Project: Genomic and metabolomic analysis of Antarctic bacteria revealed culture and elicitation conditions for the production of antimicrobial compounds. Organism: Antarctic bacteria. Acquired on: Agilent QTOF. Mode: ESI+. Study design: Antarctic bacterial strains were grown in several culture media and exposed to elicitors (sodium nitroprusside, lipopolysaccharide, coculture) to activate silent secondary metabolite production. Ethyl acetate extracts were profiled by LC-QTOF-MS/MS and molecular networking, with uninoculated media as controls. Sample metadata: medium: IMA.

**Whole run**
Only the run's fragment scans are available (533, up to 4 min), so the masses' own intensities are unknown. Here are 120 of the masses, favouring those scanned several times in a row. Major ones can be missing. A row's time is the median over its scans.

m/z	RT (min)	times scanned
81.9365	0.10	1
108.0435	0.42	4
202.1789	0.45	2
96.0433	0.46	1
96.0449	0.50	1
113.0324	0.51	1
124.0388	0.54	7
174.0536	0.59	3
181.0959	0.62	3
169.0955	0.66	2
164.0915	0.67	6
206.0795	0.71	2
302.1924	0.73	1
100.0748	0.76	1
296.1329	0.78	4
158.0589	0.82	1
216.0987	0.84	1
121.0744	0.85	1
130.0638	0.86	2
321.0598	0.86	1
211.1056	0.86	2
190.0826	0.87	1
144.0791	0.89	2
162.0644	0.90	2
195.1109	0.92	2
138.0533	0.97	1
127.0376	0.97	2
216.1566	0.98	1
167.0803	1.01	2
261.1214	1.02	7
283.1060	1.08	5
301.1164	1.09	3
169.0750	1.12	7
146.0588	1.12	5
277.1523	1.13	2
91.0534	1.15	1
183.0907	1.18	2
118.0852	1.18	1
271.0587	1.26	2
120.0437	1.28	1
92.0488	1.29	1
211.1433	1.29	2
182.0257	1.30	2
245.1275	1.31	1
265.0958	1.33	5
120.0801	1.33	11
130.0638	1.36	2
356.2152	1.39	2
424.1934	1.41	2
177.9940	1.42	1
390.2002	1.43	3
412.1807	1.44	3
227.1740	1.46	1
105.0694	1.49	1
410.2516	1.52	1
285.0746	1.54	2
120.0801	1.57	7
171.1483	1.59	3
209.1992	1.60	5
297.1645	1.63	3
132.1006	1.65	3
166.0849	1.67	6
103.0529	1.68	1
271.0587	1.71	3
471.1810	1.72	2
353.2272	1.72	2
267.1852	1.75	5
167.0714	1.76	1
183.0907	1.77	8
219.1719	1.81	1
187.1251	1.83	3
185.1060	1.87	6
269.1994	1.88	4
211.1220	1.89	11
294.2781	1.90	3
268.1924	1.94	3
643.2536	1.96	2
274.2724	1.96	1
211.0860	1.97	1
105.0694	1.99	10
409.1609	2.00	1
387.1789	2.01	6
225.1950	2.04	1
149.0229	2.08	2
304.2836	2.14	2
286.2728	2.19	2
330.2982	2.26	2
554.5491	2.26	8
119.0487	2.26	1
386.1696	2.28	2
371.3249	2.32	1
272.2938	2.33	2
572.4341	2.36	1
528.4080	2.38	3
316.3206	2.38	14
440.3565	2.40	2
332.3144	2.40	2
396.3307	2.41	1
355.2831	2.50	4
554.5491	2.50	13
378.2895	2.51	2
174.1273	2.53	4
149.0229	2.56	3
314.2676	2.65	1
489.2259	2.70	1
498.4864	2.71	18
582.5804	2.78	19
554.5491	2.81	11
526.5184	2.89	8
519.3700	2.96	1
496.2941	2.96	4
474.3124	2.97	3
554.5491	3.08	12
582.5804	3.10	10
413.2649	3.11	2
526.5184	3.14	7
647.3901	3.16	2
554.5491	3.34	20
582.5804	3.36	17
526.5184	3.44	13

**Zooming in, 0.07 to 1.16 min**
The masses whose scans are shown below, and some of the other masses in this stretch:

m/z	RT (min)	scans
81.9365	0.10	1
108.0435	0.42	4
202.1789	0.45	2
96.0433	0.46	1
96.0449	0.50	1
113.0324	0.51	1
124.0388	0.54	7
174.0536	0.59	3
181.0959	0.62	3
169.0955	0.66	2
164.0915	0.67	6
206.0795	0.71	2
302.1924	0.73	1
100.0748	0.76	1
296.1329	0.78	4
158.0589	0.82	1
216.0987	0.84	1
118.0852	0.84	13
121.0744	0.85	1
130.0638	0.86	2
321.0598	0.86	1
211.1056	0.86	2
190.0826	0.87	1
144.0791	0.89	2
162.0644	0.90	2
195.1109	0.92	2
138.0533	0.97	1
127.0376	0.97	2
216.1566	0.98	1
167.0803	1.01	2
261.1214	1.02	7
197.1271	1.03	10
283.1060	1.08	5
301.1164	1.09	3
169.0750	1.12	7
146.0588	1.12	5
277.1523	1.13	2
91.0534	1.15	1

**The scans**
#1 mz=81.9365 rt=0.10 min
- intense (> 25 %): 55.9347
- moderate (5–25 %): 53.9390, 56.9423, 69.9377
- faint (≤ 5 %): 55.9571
Likely inorganic or metal-containing ion.

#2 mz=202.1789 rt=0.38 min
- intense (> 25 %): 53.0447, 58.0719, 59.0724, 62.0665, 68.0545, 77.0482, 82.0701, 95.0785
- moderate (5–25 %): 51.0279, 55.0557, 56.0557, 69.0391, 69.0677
Best ion formula, uncertain: C11H24NO2+. Some main peaks are unassigned, so the spectrum may be mixed.

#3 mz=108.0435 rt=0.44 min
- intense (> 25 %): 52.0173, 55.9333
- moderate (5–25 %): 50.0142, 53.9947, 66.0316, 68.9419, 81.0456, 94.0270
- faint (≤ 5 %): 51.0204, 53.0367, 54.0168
The ion is C6H6NO+. A better scan would help confirm this. Some main peaks are unassigned, so the spectrum may be mixed.

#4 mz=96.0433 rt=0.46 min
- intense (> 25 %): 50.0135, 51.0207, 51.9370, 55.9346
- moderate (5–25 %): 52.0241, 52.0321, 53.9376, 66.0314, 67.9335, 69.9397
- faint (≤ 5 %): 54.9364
Best ion formula, uncertain: C5H6NO+. Some main peaks are unassigned, so the spectrum may be mixed.

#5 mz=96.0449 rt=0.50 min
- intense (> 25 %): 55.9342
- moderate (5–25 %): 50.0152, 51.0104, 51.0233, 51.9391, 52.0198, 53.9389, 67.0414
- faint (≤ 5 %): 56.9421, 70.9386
Best ion formula, uncertain: C5H6NO+. Some main peaks are unassigned, so the spectrum may be mixed.

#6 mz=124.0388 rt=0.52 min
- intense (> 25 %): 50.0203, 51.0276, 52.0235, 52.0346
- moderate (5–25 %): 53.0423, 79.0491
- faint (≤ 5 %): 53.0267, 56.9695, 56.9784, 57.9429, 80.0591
The ion is C6H6NO2+. Some main peaks are unassigned, so the spectrum may be mixed.

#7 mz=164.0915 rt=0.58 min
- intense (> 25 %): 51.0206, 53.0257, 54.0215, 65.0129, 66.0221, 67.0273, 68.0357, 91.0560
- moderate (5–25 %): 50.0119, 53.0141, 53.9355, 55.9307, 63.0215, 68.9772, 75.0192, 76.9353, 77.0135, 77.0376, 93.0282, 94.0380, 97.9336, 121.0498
[M+H]+ of C7H9N5; best candidate, uncertain: 6-dimethylaminopurine, CN(C)c1ncnc2nc[nH]c12.
Candidates for C7H9N5 [M+H]+, with the chance of each:
  6-dimethylaminopurine, CN(C)c1ncnc2nc[nH]c12, p=68%
  N,N-dimethylpurin-4-amine, CN(C)C12N=CN=CC1=NC=N2, p=4%
  none of these, p=28%
Peaks:
  53.0141 C2HN2+
  65.0129 C3HN2+ (loss of C4H9N3)
  67.0273 C3H3N2+ (loss of C4H7N3)
  77.0135 C4HN2+ (loss of C3H9N3)
  121.0498 C5H5N4+ (loss of C2H5N)

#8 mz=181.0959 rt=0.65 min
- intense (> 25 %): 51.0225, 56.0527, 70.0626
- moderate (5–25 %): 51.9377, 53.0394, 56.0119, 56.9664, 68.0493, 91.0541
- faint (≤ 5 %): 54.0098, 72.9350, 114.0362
The ion is C9H13N2O2+. A better scan would help confirm this. Some main peaks are unassigned, so the spectrum may be mixed.

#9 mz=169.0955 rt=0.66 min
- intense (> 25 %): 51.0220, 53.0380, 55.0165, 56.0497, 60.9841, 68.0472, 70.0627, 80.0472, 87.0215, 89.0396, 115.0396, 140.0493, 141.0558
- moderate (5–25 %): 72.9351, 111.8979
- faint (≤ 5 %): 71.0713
The ion is C8H13N2O2+. A better scan would help confirm this. Some main peaks are unassigned, so the spectrum may be mixed.

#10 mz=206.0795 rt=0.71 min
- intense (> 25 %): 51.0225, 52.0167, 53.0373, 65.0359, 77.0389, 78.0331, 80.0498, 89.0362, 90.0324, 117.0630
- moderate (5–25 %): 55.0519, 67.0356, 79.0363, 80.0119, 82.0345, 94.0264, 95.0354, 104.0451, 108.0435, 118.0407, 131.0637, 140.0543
Likely formula C11H11NO3 ([M+H]+, ion C11H12NO3+). A better scan would help confirm this.
Peaks:
  51.0225 C4H3+
  52.0167 C3H2N+
  53.0373 C4H5+
  77.0389 C6H5+
  78.0331 C5H4N+
  80.0119 C4H2NO+
  80.0498 C5H6N+
  90.0324 C6H4N+
  108.0435 C6H6NO+ (loss of C5H6O2)

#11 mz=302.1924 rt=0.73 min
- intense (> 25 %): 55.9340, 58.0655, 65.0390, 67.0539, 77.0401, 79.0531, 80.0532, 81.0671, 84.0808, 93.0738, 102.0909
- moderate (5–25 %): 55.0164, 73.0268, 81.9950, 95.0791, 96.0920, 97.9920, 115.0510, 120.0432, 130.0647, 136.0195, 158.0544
Likely formula C15H27NO5 ([M+H]+, ion C15H28NO5+). A better scan would help confirm this.
Candidates for C15H27NO5 [M+H]+, with the chance of each:
  CC1(C)CC(OC(=O)CCC(=O)O)CC(C)(C)N1CCO, p=8%
  CC1(C)CC(O)CC(C)(C)N1CCOC(=O)CCC(=O)O, p=3%
  none of these, p=89%
Peaks:
  55.0164 C3H3O+
  58.0655 C3H8N+
  65.0390 C5H5+
  67.0539 C5H7+
  73.0268 C3H5O2+
  79.0531 C6H7+
  84.0808 C5H10N+
  102.0909 C5H12NO+
  120.0432 C7H6NO+
  130.0647 C9H8N+

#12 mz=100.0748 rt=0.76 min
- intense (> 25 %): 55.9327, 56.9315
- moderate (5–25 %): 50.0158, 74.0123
Best ion formula, uncertain: C5H10NO+. Some main peaks are unassigned, so the spectrum may be mixed.

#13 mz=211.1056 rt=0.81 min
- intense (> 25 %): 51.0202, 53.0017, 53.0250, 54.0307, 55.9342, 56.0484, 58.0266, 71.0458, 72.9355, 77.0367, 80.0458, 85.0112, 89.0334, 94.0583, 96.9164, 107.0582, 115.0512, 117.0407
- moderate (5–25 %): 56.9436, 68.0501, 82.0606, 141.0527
Best ion formula, uncertain: C10H15N2O3+. A better scan would help confirm this.

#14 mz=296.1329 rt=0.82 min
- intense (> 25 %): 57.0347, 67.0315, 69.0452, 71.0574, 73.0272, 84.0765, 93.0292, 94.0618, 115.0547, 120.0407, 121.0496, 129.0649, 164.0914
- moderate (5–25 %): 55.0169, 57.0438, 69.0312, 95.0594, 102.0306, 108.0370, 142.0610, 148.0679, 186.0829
[M+H]+ of C12H17N5O4; best candidate, uncertain: N6,N6-Dimethyladenosine, CN(C)c1ncnc2c1ncn2C1OC(CO)C(O)C1O. A better scan would help confirm this.
Candidates for C12H17N5O4 [M+H]+, with the chance of each:
  N6,N6-Dimethyladenosine, CN(C)c1ncnc2c1ncn2C1OC(CO)C(O)C1O, p=70%
  none of these, p=30%
Peaks:
  55.0169 C3H3O+
  57.0347 C3H5O+
  57.0438 C2H5N2+
  69.0452 C3H5N2+
  73.0272 C3H5O2+
  95.0594 C5H7N2+
  115.0547 C9H7+
  129.0649 C5H9N2O2+
  142.0610 C5H8N3O2+

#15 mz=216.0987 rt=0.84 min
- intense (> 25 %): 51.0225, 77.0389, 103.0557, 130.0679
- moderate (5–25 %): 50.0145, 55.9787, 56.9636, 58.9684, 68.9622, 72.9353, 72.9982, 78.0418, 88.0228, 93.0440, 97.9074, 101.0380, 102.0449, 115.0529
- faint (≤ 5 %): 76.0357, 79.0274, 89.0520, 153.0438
Best ion formula, uncertain: C13H14NO2+. A better scan would help confirm this.
Peaks:
  51.0225 C4H3+
  77.0389 C6H5+
  101.0380 C8H5+
  115.0529 C9H7+

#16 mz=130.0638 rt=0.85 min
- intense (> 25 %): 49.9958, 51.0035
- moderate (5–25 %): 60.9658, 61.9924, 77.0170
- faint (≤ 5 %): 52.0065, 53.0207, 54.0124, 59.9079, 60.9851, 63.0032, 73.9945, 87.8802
The ion is C9H8N+. A better scan would help confirm this. Some main peaks are unassigned, so the spectrum may be mixed.

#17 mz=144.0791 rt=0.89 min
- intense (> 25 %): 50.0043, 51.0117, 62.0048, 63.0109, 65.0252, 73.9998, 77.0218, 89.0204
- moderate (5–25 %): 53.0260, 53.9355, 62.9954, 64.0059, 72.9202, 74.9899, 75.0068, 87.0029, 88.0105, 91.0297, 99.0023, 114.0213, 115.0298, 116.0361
Best ion formula, uncertain: C10H10N+. A better scan would help confirm this. Some main peaks are unassigned, so the spectrum may be mixed.

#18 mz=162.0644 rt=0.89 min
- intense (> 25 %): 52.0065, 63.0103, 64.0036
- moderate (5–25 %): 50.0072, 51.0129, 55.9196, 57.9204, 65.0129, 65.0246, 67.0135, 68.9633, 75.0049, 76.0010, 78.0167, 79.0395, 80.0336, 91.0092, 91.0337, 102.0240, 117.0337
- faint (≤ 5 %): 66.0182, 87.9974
Best ion formula, uncertain: C8H8N3O+. A better scan would help confirm this. Some main peaks are unassigned, so the spectrum may be mixed.

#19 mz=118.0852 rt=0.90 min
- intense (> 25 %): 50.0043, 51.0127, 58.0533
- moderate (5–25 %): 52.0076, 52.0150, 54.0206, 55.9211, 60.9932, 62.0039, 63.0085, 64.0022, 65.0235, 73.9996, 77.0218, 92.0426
The ion is C5H12NO2+. A better scan would help confirm this. Some main peaks are unassigned, so the spectrum may be mixed.

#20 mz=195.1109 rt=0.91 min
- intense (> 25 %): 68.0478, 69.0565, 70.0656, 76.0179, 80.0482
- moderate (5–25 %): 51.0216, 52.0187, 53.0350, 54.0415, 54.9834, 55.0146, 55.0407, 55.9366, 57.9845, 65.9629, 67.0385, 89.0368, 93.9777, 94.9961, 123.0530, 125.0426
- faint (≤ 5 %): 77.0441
The ion is C10H15N2O2+. A better scan would help confirm this.
Peaks:
  51.0216 C4H3+
  52.0187 C3H2N+
  68.0478 C4H6N+
  70.0656 C4H8N+
  80.0482 C5H6N+
  89.0368 C7H5+

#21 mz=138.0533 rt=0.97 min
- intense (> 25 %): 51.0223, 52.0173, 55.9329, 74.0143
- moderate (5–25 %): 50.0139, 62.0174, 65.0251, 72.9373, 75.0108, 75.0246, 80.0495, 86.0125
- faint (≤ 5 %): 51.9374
Best ion formula, uncertain: C7H8NO2+. A better scan would help confirm this.
Peaks:
  51.0223 C4H3+ (loss of C3H5NO2)
  52.0173 C3H2N+ (loss of C4H6O2)
  80.0495 C5H6N+ (loss of C2H2O2)

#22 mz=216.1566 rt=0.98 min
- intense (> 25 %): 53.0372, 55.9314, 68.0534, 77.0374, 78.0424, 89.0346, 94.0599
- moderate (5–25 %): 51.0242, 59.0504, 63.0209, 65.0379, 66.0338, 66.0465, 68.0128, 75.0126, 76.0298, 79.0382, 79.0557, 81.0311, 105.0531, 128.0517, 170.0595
Low-mass fragments fit 105.0531 C4H9O3+, 79.0382 C2H7O3+. Formula: undetermined. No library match.

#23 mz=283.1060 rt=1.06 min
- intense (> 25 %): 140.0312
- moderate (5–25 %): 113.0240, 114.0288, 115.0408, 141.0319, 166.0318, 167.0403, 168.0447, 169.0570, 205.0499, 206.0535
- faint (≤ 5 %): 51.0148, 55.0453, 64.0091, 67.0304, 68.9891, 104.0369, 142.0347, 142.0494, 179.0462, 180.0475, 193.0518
The ion is C16H15N2O3+. A better scan would help confirm this. Some main peaks are unassigned, so the spectrum may be mixed.

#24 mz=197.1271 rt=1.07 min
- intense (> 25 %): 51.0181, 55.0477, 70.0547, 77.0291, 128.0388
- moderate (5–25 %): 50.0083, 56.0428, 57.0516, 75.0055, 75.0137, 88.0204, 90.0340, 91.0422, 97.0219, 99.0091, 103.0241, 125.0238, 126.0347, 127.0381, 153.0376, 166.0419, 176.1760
Best ion formula, uncertain: C10H17N2O2+. A better scan would help confirm this. Some main peaks are unassigned, so the spectrum may be mixed.

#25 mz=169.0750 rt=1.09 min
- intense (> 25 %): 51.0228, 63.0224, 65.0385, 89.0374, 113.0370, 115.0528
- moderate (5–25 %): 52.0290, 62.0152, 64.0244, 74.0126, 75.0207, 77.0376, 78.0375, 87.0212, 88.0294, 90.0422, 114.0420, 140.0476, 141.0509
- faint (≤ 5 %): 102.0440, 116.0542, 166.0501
[M+H]+ of C11H8N2; best candidate, uncertain: Norharman, c1ccc2c(c1)[nH]c1cnccc12.
Candidates for C11H8N2 [M+H]+, with the chance of each:
  Norharman, c1ccc2c(c1)[nH]c1cnccc12, p=53%
  C1=Cc2c[nH]c3cccc(c23)C=N1, p=4%
  none of these, p=43%
Peaks:
  51.0228 C4H3+
  63.0224 C5H3+
  65.0385 C5H5+
  77.0376 C6H5+ (loss of C5H4N2)
  89.0374 C7H5+ (loss of C4H4N2)
  113.0370 C9H5+ (loss of C2H4N2)
  115.0528 C9H7+ (loss of C2H2N2)
  140.0476 C10H6N+ (loss of CH3N)

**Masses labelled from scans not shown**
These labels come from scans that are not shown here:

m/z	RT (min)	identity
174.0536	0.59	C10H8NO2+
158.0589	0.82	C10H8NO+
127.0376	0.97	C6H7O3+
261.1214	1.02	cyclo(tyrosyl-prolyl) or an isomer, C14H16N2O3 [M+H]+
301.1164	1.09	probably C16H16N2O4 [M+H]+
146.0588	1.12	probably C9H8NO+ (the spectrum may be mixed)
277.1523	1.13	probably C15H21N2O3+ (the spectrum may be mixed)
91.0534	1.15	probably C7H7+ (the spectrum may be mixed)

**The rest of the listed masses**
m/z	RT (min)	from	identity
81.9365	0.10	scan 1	probably an inorganic or metal-containing ion
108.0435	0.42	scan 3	probably C6H6NO+ (the spectrum may be mixed)
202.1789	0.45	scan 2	tentatively C11H24NO2+ (the spectrum may be mixed)
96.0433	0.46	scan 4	tentatively C5H6NO+ (the spectrum may be mixed)
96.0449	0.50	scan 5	tentatively C5H6NO+ (the spectrum may be mixed)
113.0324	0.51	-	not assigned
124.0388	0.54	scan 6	probably C6H6NO2+ (the spectrum may be mixed)
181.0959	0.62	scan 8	probably C9H13N2O2+ (the spectrum may be mixed)
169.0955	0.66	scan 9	probably C8H13N2O2+ (the spectrum may be mixed)
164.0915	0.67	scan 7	tentatively 6-dimethylaminopurine, C7H9N5 [M+H]+
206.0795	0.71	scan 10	probably C11H11NO3 [M+H]+
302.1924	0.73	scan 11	probably C15H27NO5 [M+H]+
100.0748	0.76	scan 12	tentatively C5H10NO+ (the spectrum may be mixed)
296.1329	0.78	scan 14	tentatively N6,N6-Dimethyladenosine, C12H17N5O4 [M+H]+
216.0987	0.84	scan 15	tentatively C13H14NO2+
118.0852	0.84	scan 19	probably C5H12NO2+ (the spectrum may be mixed)
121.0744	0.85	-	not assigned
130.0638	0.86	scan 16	probably C9H8N+ (the spectrum may be mixed)
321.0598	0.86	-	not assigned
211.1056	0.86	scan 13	tentatively C10H15N2O3+
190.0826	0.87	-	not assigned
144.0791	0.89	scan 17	tentatively C10H10N+ (the spectrum may be mixed)
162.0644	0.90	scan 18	tentatively C8H8N3O+ (the spectrum may be mixed)
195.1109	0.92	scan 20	probably C10H15N2O2+
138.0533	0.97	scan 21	tentatively C7H8NO2+
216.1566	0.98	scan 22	not assigned
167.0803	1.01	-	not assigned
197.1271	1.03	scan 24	tentatively C10H17N2O2+ (the spectrum may be mixed)
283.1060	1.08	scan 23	probably C16H15N2O3+ (the spectrum may be mixed)
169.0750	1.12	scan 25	tentatively Norharman, C11H8N2 [M+H]+